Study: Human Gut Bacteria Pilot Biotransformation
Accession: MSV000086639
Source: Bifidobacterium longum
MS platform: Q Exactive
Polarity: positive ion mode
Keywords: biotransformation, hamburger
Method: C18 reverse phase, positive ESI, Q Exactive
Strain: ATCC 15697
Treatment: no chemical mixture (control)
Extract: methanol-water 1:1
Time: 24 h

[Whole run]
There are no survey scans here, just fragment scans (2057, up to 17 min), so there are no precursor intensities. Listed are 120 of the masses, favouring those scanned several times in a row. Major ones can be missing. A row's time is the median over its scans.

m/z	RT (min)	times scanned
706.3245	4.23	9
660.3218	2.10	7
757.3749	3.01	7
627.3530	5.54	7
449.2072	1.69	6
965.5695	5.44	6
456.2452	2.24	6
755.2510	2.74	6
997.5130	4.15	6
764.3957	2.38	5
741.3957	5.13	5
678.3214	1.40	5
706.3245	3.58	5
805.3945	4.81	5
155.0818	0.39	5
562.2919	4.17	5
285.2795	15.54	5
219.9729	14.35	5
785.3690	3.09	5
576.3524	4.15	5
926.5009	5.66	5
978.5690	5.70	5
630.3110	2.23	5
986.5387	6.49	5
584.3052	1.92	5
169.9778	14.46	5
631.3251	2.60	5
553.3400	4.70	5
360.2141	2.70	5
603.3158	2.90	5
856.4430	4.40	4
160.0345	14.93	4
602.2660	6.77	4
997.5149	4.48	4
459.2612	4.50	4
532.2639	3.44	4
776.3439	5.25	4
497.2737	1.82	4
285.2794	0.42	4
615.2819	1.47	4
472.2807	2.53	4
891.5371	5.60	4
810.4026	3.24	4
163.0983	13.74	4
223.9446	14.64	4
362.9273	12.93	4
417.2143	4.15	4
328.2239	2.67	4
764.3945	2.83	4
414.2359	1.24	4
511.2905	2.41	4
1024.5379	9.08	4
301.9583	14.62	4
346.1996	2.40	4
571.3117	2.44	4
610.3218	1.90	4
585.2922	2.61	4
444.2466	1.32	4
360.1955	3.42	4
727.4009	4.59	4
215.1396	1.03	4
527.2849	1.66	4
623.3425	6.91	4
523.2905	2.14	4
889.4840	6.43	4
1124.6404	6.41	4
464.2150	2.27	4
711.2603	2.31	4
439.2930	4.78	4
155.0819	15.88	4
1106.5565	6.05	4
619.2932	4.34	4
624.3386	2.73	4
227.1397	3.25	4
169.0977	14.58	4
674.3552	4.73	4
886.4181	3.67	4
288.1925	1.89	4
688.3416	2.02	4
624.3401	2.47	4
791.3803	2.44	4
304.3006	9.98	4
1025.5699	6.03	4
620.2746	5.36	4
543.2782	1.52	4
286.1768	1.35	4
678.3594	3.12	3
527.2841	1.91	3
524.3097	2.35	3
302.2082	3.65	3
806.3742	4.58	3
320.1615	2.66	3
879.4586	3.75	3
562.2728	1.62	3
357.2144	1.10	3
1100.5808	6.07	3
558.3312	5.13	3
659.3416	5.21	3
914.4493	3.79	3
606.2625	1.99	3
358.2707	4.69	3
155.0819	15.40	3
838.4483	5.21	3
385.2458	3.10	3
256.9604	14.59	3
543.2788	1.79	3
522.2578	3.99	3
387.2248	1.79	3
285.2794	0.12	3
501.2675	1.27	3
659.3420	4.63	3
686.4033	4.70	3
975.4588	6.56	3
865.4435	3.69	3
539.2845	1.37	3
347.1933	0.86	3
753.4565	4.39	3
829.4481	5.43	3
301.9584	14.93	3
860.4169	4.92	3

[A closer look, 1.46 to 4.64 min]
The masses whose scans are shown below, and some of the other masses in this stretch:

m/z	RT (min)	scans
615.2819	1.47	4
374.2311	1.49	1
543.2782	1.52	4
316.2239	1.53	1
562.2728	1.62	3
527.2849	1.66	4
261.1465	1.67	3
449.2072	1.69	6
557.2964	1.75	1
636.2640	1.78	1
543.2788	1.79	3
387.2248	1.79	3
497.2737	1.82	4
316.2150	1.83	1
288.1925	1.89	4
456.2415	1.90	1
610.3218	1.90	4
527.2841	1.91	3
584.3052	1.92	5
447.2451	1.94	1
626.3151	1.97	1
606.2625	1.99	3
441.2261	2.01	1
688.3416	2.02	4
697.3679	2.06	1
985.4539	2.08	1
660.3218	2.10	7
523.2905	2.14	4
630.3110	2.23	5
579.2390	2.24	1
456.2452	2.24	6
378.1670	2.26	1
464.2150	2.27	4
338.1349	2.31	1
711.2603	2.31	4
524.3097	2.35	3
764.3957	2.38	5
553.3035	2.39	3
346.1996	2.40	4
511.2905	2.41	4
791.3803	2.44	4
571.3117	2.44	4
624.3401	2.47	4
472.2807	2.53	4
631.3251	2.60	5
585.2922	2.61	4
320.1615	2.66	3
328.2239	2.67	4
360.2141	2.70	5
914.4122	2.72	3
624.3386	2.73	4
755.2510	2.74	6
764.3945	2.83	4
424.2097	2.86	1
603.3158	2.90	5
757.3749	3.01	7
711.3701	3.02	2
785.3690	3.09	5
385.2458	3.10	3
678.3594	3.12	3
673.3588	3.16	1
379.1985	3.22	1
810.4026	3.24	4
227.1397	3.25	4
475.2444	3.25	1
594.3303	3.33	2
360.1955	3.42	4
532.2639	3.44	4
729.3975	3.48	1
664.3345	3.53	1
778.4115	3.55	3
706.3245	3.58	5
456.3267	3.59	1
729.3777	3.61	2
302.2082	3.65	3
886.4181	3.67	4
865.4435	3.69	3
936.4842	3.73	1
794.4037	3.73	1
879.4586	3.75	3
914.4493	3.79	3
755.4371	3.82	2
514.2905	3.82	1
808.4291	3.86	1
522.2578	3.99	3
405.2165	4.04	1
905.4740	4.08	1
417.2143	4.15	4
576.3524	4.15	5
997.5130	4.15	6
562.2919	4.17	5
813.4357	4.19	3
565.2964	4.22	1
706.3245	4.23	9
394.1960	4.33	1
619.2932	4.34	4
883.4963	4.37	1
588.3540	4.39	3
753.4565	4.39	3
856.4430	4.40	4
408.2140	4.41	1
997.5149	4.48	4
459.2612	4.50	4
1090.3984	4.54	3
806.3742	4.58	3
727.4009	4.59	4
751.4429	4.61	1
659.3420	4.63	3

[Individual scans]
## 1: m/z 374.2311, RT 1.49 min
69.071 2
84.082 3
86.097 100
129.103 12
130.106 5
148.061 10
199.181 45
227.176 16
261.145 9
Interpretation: [M+H]+ of C17H31N3O6; a weak lead is Ile-Ile-Glu, CCC(C)C(N)C(=O)NC(C(=O)NC(CCC(=O)O)C(=O)O)C(C)CC or something close to it. (p = 0.51).
Candidates for C17H31N3O6 [M+H]+, with the chance of each: Ile-Ile-Glu, CCC(C)C(N)C(=O)NC(C(=O)NC(CCC(=O)O)C(=O)O)C(C)CC, p=17% | Leu-Leu-Glu, CC(C)CC(N)C(=O)NC(CC(C)C)C(=O)NC(CCC(=O)O)C(=O)O, p=10% | Ile-Leu-Glu, CCC(C)C(N)C(=O)NC(CC(C)C)C(=O)NC(CCC(=O)O)C(=O)O, p=7% | Leu-Ile-Glu, CCC(C)C(NC(=O)C(N)CC(C)C)C(=O)NC(CCC(=O)O)C(=O)O, p=5% | none of these, p=61%
Peak formulas, by exact mass: 86.097 C5H12N+ | 129.103 C6H13N2O+ | 148.061 C5H10NO4+ | 199.181 C11H23N2O+ | 227.176 C12H23N2O2+ | 261.145 C11H21N2O5+

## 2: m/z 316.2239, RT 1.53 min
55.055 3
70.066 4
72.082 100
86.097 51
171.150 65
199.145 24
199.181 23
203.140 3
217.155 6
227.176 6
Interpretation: [M+H]+ of C15H29N3O4; a weak lead is CC(C)C(N)C(=O)NC(C(=O)NC(C(=O)O)C(C)C)C(C)C or something close to it. (p = 0.70). Class: Polypeptides.
Peak formulas, by exact mass: 70.066 C4H8N+ | 72.082 C4H10N+ | 86.097 C5H12N+ | 171.150 C9H19N2O+ | 199.145 C10H19N2O2+ | 199.181 C11H23N2O+ | 217.155 C10H21N2O3+ (loss of C5H9NO) | 227.176 C12H23N2O2+ (loss of C3H7NO2)

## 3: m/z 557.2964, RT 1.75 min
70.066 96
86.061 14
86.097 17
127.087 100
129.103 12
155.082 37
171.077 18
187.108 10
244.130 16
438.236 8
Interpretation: Ion formula probably C24H41N6O9+. (p = 0.68).
Peak formulas, by exact mass: 70.066 C4H8N+ | 86.061 C4H8NO+ | 86.097 C5H12N+ | 127.087 C6H11N2O+ | 129.103 C6H13N2O+ | 155.082 C7H11N2O2+ | 171.077 C7H11N2O3+ | 187.108 C8H15N2O3+ | 244.130 C10H18N3O4+ | 438.236 C20H32N5O6+

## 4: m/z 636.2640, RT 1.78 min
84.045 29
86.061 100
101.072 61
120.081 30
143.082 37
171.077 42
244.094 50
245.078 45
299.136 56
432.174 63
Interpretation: Likely formula C27H37N7O11 ([M+H]+, ion C27H38N7O11+). (p = 0.80).
Candidates for C27H37N7O11 [M+H]+, with the chance of each: NCC(=O)NC(Cc1ccccc1)C(=O)N1CC(O)CC1C(=O)NCC(=O)NC(CCC(N)=O)C(=O)NC(CC(=O)O)C(=O)O (in silico), p=15% | none of these, p=85%
Peak formulas, by exact mass: 84.045 C4H6NO+ | 86.061 C4H8NO+ | 101.072 C4H9N2O+ | 120.081 C8H10N+ | 143.082 C6H11N2O2+ | 171.077 C7H11N2O3+ | 244.094 C9H14N3O5+ | 245.078 C9H13N2O6+ | 432.174 C16H26N5O9+

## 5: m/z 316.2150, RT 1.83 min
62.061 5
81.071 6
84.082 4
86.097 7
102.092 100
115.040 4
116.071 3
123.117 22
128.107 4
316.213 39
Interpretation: Low-mass fragments fit 123.117 C9H15+, 102.092 C5H12NO+, 86.097 C5H12N+, 81.071 C6H9+.

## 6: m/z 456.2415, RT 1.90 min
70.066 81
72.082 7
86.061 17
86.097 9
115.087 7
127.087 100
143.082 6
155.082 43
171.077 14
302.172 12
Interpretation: Low-mass fragments fit 171.077 C7H11N2O3+, 155.082 C7H11N2O2+, 143.082 C6H11N2O2+, 127.087 C6H11N2O+, 115.087 C5H11N2O+, 86.097 C5H12N+, 86.061 C4H8NO+.

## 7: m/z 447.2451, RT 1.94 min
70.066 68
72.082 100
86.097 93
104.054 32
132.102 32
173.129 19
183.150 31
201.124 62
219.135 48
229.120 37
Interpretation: Ion formula probably C19H35N4O8+. (p = 0.63).
Peak formulas, by exact mass: 70.066 C4H8N+ | 72.082 C4H10N+ | 86.097 C5H12N+ | 132.102 C6H14NO2+ | 173.129 C8H17N2O2+ | 183.150 C10H19N2O+ | 201.124 C9H17N2O3+ | 219.135 C9H19N2O4+ | 229.120 C10H17N2O4+

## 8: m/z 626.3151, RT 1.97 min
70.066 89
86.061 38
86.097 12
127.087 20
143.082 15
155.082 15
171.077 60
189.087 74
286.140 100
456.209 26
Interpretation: Likely formula C27H43N7O10 ([M+H]+, ion C27H44N7O10+). (p = 0.83). Class: Polypeptides.
Peak formulas, by exact mass: 70.066 C4H8N+ | 86.061 C4H8NO+ | 86.097 C5H12N+ | 127.087 C6H11N2O+ | 143.082 C6H11N2O2+ | 155.082 C7H11N2O2+ | 171.077 C7H11N2O3+ | 189.087 C7H13N2O4+ | 286.140 C12H20N3O5+ | 456.209 C19H30N5O8+

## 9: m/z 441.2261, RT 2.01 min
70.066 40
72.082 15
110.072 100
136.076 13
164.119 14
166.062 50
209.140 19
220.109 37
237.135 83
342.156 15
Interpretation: Low-mass fragments fit 164.119 C9H14N3+, 136.076 C8H10NO+, 110.072 C5H8N3+, 72.082 C4H10N+, 70.066 C4H8N+. Candidate ion formulas, none certain: C22H29N6O4+, score 0.45.

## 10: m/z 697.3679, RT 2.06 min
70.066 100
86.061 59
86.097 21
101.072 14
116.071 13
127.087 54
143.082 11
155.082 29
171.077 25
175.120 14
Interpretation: Low-mass fragments fit 171.077 C7H11N2O3+, 155.082 C7H11N2O2+, 143.082 C6H11N2O2+, 127.087 C6H11N2O+, 116.071 C5H10NO2+, 101.072 C4H9N2O+, 86.097 C5H12N+, 86.061 C4H8NO+, 70.066 C4H8N+.

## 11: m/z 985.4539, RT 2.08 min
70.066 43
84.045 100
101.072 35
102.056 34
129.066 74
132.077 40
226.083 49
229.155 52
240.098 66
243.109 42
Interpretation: Low-mass fragments fit 129.066 C5H9N2O2+, 102.056 C4H8NO2+, 101.072 C4H9N2O+, 84.045 C4H6NO+, 70.066 C4H8N+.

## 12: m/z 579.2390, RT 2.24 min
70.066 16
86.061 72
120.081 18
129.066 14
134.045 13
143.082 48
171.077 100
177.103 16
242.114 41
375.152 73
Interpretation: Low-mass fragments fit 171.077 C7H11N2O3+, 143.082 C6H11N2O2+, 129.066 C5H9N2O2+, 120.081 C8H10N+, 86.061 C4H8NO+, 70.066 C4H8N+.

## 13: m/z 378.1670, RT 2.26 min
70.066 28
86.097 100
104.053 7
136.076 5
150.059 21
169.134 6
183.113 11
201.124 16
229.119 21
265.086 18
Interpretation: Low-mass fragments fit 169.134 C9H17N2O+, 136.076 C8H10NO+, 86.097 C5H12N+, 70.066 C4H8N+. Candidate ion formulas, none certain: C18H24N3O6+, score 0.37. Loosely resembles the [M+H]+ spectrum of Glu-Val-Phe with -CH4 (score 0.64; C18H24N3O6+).

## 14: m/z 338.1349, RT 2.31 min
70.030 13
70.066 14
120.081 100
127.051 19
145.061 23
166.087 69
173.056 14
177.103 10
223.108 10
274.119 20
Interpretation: [M+H]+ of C15H19N3O6; a weak lead is Asp-Gly-Phe, NC(CC(=O)O)C(=O)NCC(=O)NC(Cc1ccccc1)C(=O)O or something close to it. (p = 0.62).
Peak formulas, by exact mass: 70.030 C3H4NO+ | 70.066 C4H8N+ | 120.081 C8H10N+ | 127.051 C5H7N2O2+ | 145.061 C5H9N2O3+ | 166.087 C9H12NO2+ | 173.056 C6H9N2O4+ | 177.103 C10H13N2O+ | 223.108 C11H15N2O3+ | 274.119 C14H16N3O3+ (loss of CH2O2 + H2O)

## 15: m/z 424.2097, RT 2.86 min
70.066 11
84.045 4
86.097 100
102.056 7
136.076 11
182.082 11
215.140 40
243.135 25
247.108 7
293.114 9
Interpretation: [M+H]+ of C20H29N3O7; a weak lead is Ile-Glu-Tyr, CCC(C)C(N)C(=O)NC(CCC(=O)O)C(=O)NC(Cc1ccc(O)cc1)C(=O)O or something close to it. (p = 0.51). Class: Polypeptides.
Peak formulas, by exact mass: 70.066 C4H8N+ | 84.045 C4H6NO+ | 86.097 C5H12N+ | 102.056 C4H8NO2+ | 136.076 C8H10NO+ | 182.082 C9H12NO3+ | 215.140 C10H19N2O3+ | 243.135 C11H19N2O4+ | 247.108 C13H15N2O3+ | 293.114 C14H17N2O5+

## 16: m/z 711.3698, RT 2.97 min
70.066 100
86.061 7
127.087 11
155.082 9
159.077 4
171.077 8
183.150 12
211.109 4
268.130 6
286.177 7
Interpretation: Likely formula C31H50N8O11 ([M+H]+, ion C31H51N8O11+). (p = 0.86). Class: Polypeptides.
Peak formulas, by exact mass: 70.066 C4H8N+ | 86.061 C4H8NO+ | 127.087 C6H11N2O+ | 155.082 C7H11N2O2+ | 159.077 C6H11N2O3+ | 171.077 C7H11N2O3+ | 183.150 C10H19N2O+ | 211.109 C10H15N2O3+ | 268.130 C12H18N3O4+ | 286.177 C13H24N3O4+

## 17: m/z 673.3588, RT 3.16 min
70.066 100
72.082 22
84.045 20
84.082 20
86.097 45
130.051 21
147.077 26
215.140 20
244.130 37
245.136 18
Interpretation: Low-mass fragments fit 147.077 C5H11N2O3+, 130.051 C5H8NO3+, 86.097 C5H12N+, 84.082 C5H10N+, 84.045 C4H6NO+, 72.082 C4H10N+.

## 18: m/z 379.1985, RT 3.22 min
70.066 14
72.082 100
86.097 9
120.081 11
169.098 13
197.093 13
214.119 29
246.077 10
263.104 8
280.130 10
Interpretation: [M+H]+ of C18H26N4O5; probably Val-Asn-Phe, CC(C)C(N)C(=O)NC(CC(N)=O)C(=O)NC(Cc1ccccc1)C(=O)O or a near isomer. (p = 0.76). Class: Polypeptides.
Peak formulas, by exact mass: 70.066 C4H8N+ | 72.082 C4H10N+ | 86.097 C5H12N+ | 120.081 C8H10N+ | 169.098 C8H13N2O2+ | 197.093 C9H13N2O3+ | 214.119 C9H16N3O3+ | 246.077 C13H12NO4+ | 263.104 C13H15N2O4+ | 280.130 C13H18N3O4+ (loss of C5H9NO)

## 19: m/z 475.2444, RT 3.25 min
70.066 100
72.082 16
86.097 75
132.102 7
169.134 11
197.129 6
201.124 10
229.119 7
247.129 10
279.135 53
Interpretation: Low-mass fragments fit 169.134 C9H17N2O+, 132.102 C6H14NO2+, 86.097 C5H12N+, 72.082 C4H10N+.

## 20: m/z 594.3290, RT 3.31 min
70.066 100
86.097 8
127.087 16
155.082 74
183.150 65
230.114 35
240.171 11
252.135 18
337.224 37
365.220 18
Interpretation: [M+H]+ of C27H43N7O8; a weak lead is CCC(C)C(NC(=O)C1CCCN1C(=O)CNC(=O)C1CCCN1)C(=O)N1CCCC1C(=O)NC(CC(N)=O)C(=O)O or something close to it. (p = 0.60).
Peak formulas, by exact mass: 70.066 C4H8N+ | 86.097 C5H12N+ | 127.087 C6H11N2O+ | 155.082 C7H11N2O2+ | 183.150 C10H19N2O+ | 230.114 C9H16N3O4+ | 240.171 C12H22N3O2+ | 252.135 C12H18N3O3+

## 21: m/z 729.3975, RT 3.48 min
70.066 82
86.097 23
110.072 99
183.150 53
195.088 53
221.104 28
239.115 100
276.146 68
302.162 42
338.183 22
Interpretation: Low-mass fragments fit 110.072 C5H8N3+, 86.097 C5H12N+.

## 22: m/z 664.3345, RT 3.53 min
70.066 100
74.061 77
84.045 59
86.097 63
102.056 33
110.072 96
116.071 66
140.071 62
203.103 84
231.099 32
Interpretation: Low-mass fragments fit 140.071 C7H10NO2+, 116.071 C5H10NO2+, 110.072 C5H8N3+, 102.056 C4H8NO2+, 86.097 C5H12N+, 84.045 C4H6NO+, 74.061 C3H8NO+.

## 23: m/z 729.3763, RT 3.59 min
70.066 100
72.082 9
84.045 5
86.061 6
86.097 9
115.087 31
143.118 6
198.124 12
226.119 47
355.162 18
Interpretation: Low-mass fragments fit 143.118 C7H15N2O+, 115.087 C5H11N2O+, 86.097 C5H12N+, 86.061 C4H8NO+, 84.045 C4H6NO+, 72.082 C4H10N+, 70.066 C4H8N+.

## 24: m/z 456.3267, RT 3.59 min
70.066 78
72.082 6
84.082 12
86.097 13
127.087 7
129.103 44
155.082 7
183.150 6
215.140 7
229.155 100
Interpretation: Low-mass fragments fit 155.082 C7H11N2O2+, 129.103 C6H13N2O+, 127.087 C6H11N2O+, 86.097 C5H12N+, 84.082 C5H10N+, 72.082 C4H10N+, 70.066 C4H8N+. Candidate ion formulas, none certain: C24H46N3O3S+, score 0.23.

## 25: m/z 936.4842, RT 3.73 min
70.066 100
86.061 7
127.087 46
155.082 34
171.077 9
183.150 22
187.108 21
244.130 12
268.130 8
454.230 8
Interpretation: Low-mass fragments fit 171.077 C7H11N2O3+, 155.082 C7H11N2O2+, 127.087 C6H11N2O+, 86.061 C4H8NO+, 70.066 C4H8N+.

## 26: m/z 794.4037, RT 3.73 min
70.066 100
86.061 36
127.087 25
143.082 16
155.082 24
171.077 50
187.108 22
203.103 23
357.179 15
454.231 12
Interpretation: Low-mass fragments fit 171.077 C7H11N2O3+, 155.082 C7H11N2O2+, 143.082 C6H11N2O2+, 127.087 C6H11N2O+, 86.061 C4H8NO+, 70.066 C4H8N+.

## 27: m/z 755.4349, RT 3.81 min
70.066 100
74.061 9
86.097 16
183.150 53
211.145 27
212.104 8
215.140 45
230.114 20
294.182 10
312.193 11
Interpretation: Low-mass fragments fit 86.097 C5H12N+, 74.061 C3H8NO+, 70.066 C4H8N+.

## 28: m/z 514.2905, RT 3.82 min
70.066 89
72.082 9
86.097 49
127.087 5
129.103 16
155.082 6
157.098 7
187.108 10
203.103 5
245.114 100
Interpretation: Low-mass fragments fit 157.098 C7H13N2O2+, 155.082 C7H11N2O2+, 129.103 C6H13N2O+, 127.087 C6H11N2O+, 86.097 C5H12N+, 72.082 C4H10N+, 70.066 C4H8N+. Candidate ion formulas, none certain: C26H41N3NaO6+, score 0.09.

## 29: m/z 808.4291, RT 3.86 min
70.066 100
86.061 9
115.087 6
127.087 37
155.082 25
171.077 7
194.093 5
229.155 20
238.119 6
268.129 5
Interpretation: Low-mass fragments fit 171.077 C7H11N2O3+, 155.082 C7H11N2O2+, 127.087 C6H11N2O+, 115.087 C5H11N2O+, 86.061 C4H8NO+.

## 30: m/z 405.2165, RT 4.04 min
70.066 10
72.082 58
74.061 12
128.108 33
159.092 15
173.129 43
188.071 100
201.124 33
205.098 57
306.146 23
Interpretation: [M+H]+ of C20H28N4O5; probably CC(C)C(N)C(=O)NC(C(=O)NC(Cc1c[nH]c2ccccc12)C(=O)O)C(C)O or a near isomer. (p = 0.72). Class: Polypeptides.
Peak formulas, by exact mass: 70.066 C4H8N+ | 72.082 C4H10N+ | 74.061 C3H8NO+ | 128.108 C7H14NO+ | 159.092 C10H11N2+ | 173.129 C8H17N2O2+ | 188.071 C11H10NO2+ | 201.124 C9H17N2O3+ | 205.098 C11H13N2O2+ | 306.146 C15H20N3O4+ (loss of C5H9NO)

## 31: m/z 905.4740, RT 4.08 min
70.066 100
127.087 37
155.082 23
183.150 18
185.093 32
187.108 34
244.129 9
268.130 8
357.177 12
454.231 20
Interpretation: Low-mass fragments fit 155.082 C7H11N2O2+, 127.087 C6H11N2O+.

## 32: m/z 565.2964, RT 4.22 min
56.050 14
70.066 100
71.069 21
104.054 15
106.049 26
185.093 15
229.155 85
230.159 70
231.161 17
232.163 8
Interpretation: Ion formula probably C24H42N6NaO8+. This ion alone may not settle the call. (p = 0.64).
Peak formulas, by exact mass: 56.050 C3H6N+ | 70.066 C4H8N+ | 185.093 C8H13N2O3+ | 229.155 C11H21N2O3+

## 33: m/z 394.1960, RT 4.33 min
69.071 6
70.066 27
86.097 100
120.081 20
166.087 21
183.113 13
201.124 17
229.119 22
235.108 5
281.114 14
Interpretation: Low-mass fragments fit 120.081 C8H10N+, 86.097 C5H12N+, 70.066 C4H8N+, 69.071 C5H9+. Candidate ion formulas, none certain: C17H29N3NaO6+, score 0.14.

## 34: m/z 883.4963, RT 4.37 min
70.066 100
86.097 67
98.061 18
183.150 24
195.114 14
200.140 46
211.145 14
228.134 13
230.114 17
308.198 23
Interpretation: Ion formula probably C39H67N10O13+. (p = 0.72).
Peak formulas, by exact mass: 70.066 C4H8N+ | 86.097 C5H12N+ | 98.061 C5H8NO+ | 183.150 C10H19N2O+ | 195.114 C10H15N2O2+ | 200.140 C9H18N3O2+ | 211.145 C11H19N2O2+ | 228.134 C8H16N6O2+• | 230.114 C9H16N3O4+ | 308.198 C16H26N3O3+

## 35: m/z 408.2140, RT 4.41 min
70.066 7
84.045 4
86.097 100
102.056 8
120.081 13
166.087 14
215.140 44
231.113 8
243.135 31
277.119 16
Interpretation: [M+H]+ of C20H29N3O6; a weak lead is Ile-Glu-Phe, CCC(C)C(N)C(=O)NC(CCC(=O)O)C(=O)NC(Cc1ccccc1)C(=O)O or something close to it. (p = 0.53).
Candidates for C20H29N3O6 [M+H]+, with the chance of each: Ile-Glu-Phe, CCC(C)C(N)C(=O)NC(CCC(=O)O)C(=O)NC(Cc1ccccc1)C(=O)O, p=34% | Leu-Glu-Phe, CC(C)CC(N)C(=O)NC(CCC(=O)O)C(=O)NC(Cc1ccccc1)C(=O)O, p=9% | Glu-Ile-Phe, CCC(C)C(NC(=O)C(N)CCC(=O)O)C(=O)NC(Cc1ccccc1)C(=O)O, p=4% | none of these, p=53%
Peak formulas, by exact mass: 70.066 C4H8N+ | 86.097 C5H12N+ | 102.056 C4H8NO2+ | 120.081 C8H10N+ | 166.087 C9H12NO2+ | 215.140 C10H19N2O3+ | 231.113 C13H15N2O2+ | 243.135 C11H19N2O4+ | 277.119 C14H17N2O4+

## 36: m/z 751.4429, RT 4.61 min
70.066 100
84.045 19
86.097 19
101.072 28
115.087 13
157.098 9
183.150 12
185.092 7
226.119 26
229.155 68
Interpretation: Low-mass fragments fit 157.098 C7H13N2O2+, 115.087 C5H11N2O+, 101.072 C4H9N2O+, 86.097 C5H12N+, 84.045 C4H6NO+, 70.066 C4H8N+.

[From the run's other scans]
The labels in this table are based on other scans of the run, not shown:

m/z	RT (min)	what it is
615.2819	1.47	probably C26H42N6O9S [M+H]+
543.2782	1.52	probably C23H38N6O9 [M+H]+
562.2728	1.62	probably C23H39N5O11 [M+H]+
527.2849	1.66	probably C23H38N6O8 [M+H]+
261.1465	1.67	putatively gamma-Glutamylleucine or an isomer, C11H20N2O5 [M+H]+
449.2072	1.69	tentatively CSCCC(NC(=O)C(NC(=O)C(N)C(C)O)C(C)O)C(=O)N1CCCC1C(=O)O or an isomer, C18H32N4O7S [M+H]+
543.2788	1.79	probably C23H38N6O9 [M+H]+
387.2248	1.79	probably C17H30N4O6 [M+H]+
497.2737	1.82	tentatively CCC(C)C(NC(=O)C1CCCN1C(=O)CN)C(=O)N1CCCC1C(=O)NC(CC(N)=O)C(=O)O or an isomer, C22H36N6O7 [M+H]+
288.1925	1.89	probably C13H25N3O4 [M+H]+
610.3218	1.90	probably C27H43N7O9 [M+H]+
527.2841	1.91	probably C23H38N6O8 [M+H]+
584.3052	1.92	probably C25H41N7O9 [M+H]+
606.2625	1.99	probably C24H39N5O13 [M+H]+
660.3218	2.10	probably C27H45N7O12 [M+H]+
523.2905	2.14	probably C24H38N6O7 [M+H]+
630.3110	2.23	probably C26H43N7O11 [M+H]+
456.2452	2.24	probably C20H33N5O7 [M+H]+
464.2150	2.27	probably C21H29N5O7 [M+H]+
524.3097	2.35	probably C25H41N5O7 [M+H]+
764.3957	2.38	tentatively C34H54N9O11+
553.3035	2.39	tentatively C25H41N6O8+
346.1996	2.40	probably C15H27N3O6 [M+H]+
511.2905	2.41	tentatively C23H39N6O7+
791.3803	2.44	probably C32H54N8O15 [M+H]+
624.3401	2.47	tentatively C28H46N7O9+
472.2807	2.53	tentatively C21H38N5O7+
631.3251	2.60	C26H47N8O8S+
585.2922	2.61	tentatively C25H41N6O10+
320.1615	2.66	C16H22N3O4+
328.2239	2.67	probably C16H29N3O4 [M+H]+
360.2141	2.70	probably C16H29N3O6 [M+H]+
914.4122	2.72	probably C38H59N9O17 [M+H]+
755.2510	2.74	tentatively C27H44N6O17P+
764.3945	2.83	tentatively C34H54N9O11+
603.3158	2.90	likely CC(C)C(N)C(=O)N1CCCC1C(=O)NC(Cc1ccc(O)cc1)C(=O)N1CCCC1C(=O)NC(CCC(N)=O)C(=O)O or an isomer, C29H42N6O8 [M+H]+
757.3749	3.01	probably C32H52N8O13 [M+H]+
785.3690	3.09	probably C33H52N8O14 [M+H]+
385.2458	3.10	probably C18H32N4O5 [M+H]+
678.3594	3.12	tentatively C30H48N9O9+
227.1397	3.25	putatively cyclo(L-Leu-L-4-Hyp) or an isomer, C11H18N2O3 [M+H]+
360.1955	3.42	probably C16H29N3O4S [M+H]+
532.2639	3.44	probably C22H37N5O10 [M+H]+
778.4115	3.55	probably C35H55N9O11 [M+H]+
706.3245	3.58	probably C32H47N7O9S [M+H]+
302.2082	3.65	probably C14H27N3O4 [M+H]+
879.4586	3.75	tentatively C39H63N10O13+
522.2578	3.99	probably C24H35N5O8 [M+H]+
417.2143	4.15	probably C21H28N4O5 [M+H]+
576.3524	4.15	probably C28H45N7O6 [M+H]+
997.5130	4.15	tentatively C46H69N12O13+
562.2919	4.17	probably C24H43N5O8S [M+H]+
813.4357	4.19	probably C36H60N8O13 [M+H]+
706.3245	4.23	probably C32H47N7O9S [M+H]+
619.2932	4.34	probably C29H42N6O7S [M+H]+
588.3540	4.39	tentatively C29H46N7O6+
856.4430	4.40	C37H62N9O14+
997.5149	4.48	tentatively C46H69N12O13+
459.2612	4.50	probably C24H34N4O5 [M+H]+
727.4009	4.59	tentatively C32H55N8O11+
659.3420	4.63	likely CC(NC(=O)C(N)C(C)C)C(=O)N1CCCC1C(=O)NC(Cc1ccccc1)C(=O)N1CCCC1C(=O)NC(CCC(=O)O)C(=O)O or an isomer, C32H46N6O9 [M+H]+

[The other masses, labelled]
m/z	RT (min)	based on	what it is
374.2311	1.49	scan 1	tentatively Ile-Ile-Glu or an isomer, C17H31N3O6 [M+H]+
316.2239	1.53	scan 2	tentatively CC(C)C(N)C(=O)NC(C(=O)NC(C(=O)O)C(C)C)C(C)C or an isomer, C15H29N3O4 [M+H]+
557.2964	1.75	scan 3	tentatively C24H41N6O9+
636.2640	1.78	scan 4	probably C27H37N7O11 [M+H]+
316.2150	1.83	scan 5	no label
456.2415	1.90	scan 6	no label
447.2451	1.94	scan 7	tentatively C19H35N4O8+
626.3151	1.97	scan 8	probably C27H43N7O10 [M+H]+
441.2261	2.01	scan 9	no label
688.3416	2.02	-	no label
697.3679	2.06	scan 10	no label
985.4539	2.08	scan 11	no label
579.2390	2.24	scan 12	no label
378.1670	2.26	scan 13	no label
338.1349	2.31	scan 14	tentatively Asp-Gly-Phe or an isomer, C15H19N3O6 [M+H]+
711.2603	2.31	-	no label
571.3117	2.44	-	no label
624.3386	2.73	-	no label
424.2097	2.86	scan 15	tentatively Ile-Glu-Tyr or an isomer, C20H29N3O7 [M+H]+
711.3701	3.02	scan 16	probably C31H50N8O11 [M+H]+
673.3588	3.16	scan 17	no label
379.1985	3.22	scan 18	likely Val-Asn-Phe or an isomer, C18H26N4O5 [M+H]+
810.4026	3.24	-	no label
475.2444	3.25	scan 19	no label
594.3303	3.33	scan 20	tentatively CCC(C)C(NC(=O)C1CCCN1C(=O)CNC(=O)C1CCCN1)C(=O)N1CCCC1C(=O)NC(CC(N)=O)C(=O)O or an isomer, C27H43N7O8 [M+H]+
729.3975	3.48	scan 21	no label
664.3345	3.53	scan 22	no label
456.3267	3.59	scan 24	no label
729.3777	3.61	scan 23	no label
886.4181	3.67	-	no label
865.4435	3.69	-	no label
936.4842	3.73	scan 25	no label
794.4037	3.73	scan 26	no label
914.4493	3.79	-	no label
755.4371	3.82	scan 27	no label
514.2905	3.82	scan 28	no label
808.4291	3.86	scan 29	no label
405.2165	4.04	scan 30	likely CC(C)C(N)C(=O)NC(C(=O)NC(Cc1c[nH]c2ccccc12)C(=O)O)C(C)O or an isomer, C20H28N4O5 [M+H]+
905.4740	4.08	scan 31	no label
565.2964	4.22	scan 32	tentatively C24H42N6NaO8+
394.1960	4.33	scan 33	no label
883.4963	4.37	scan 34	tentatively C39H67N10O13+
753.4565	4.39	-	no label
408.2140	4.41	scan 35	tentatively Ile-Glu-Phe or an isomer, C20H29N3O6 [M+H]+
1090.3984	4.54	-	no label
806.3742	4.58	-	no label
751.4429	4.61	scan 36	no label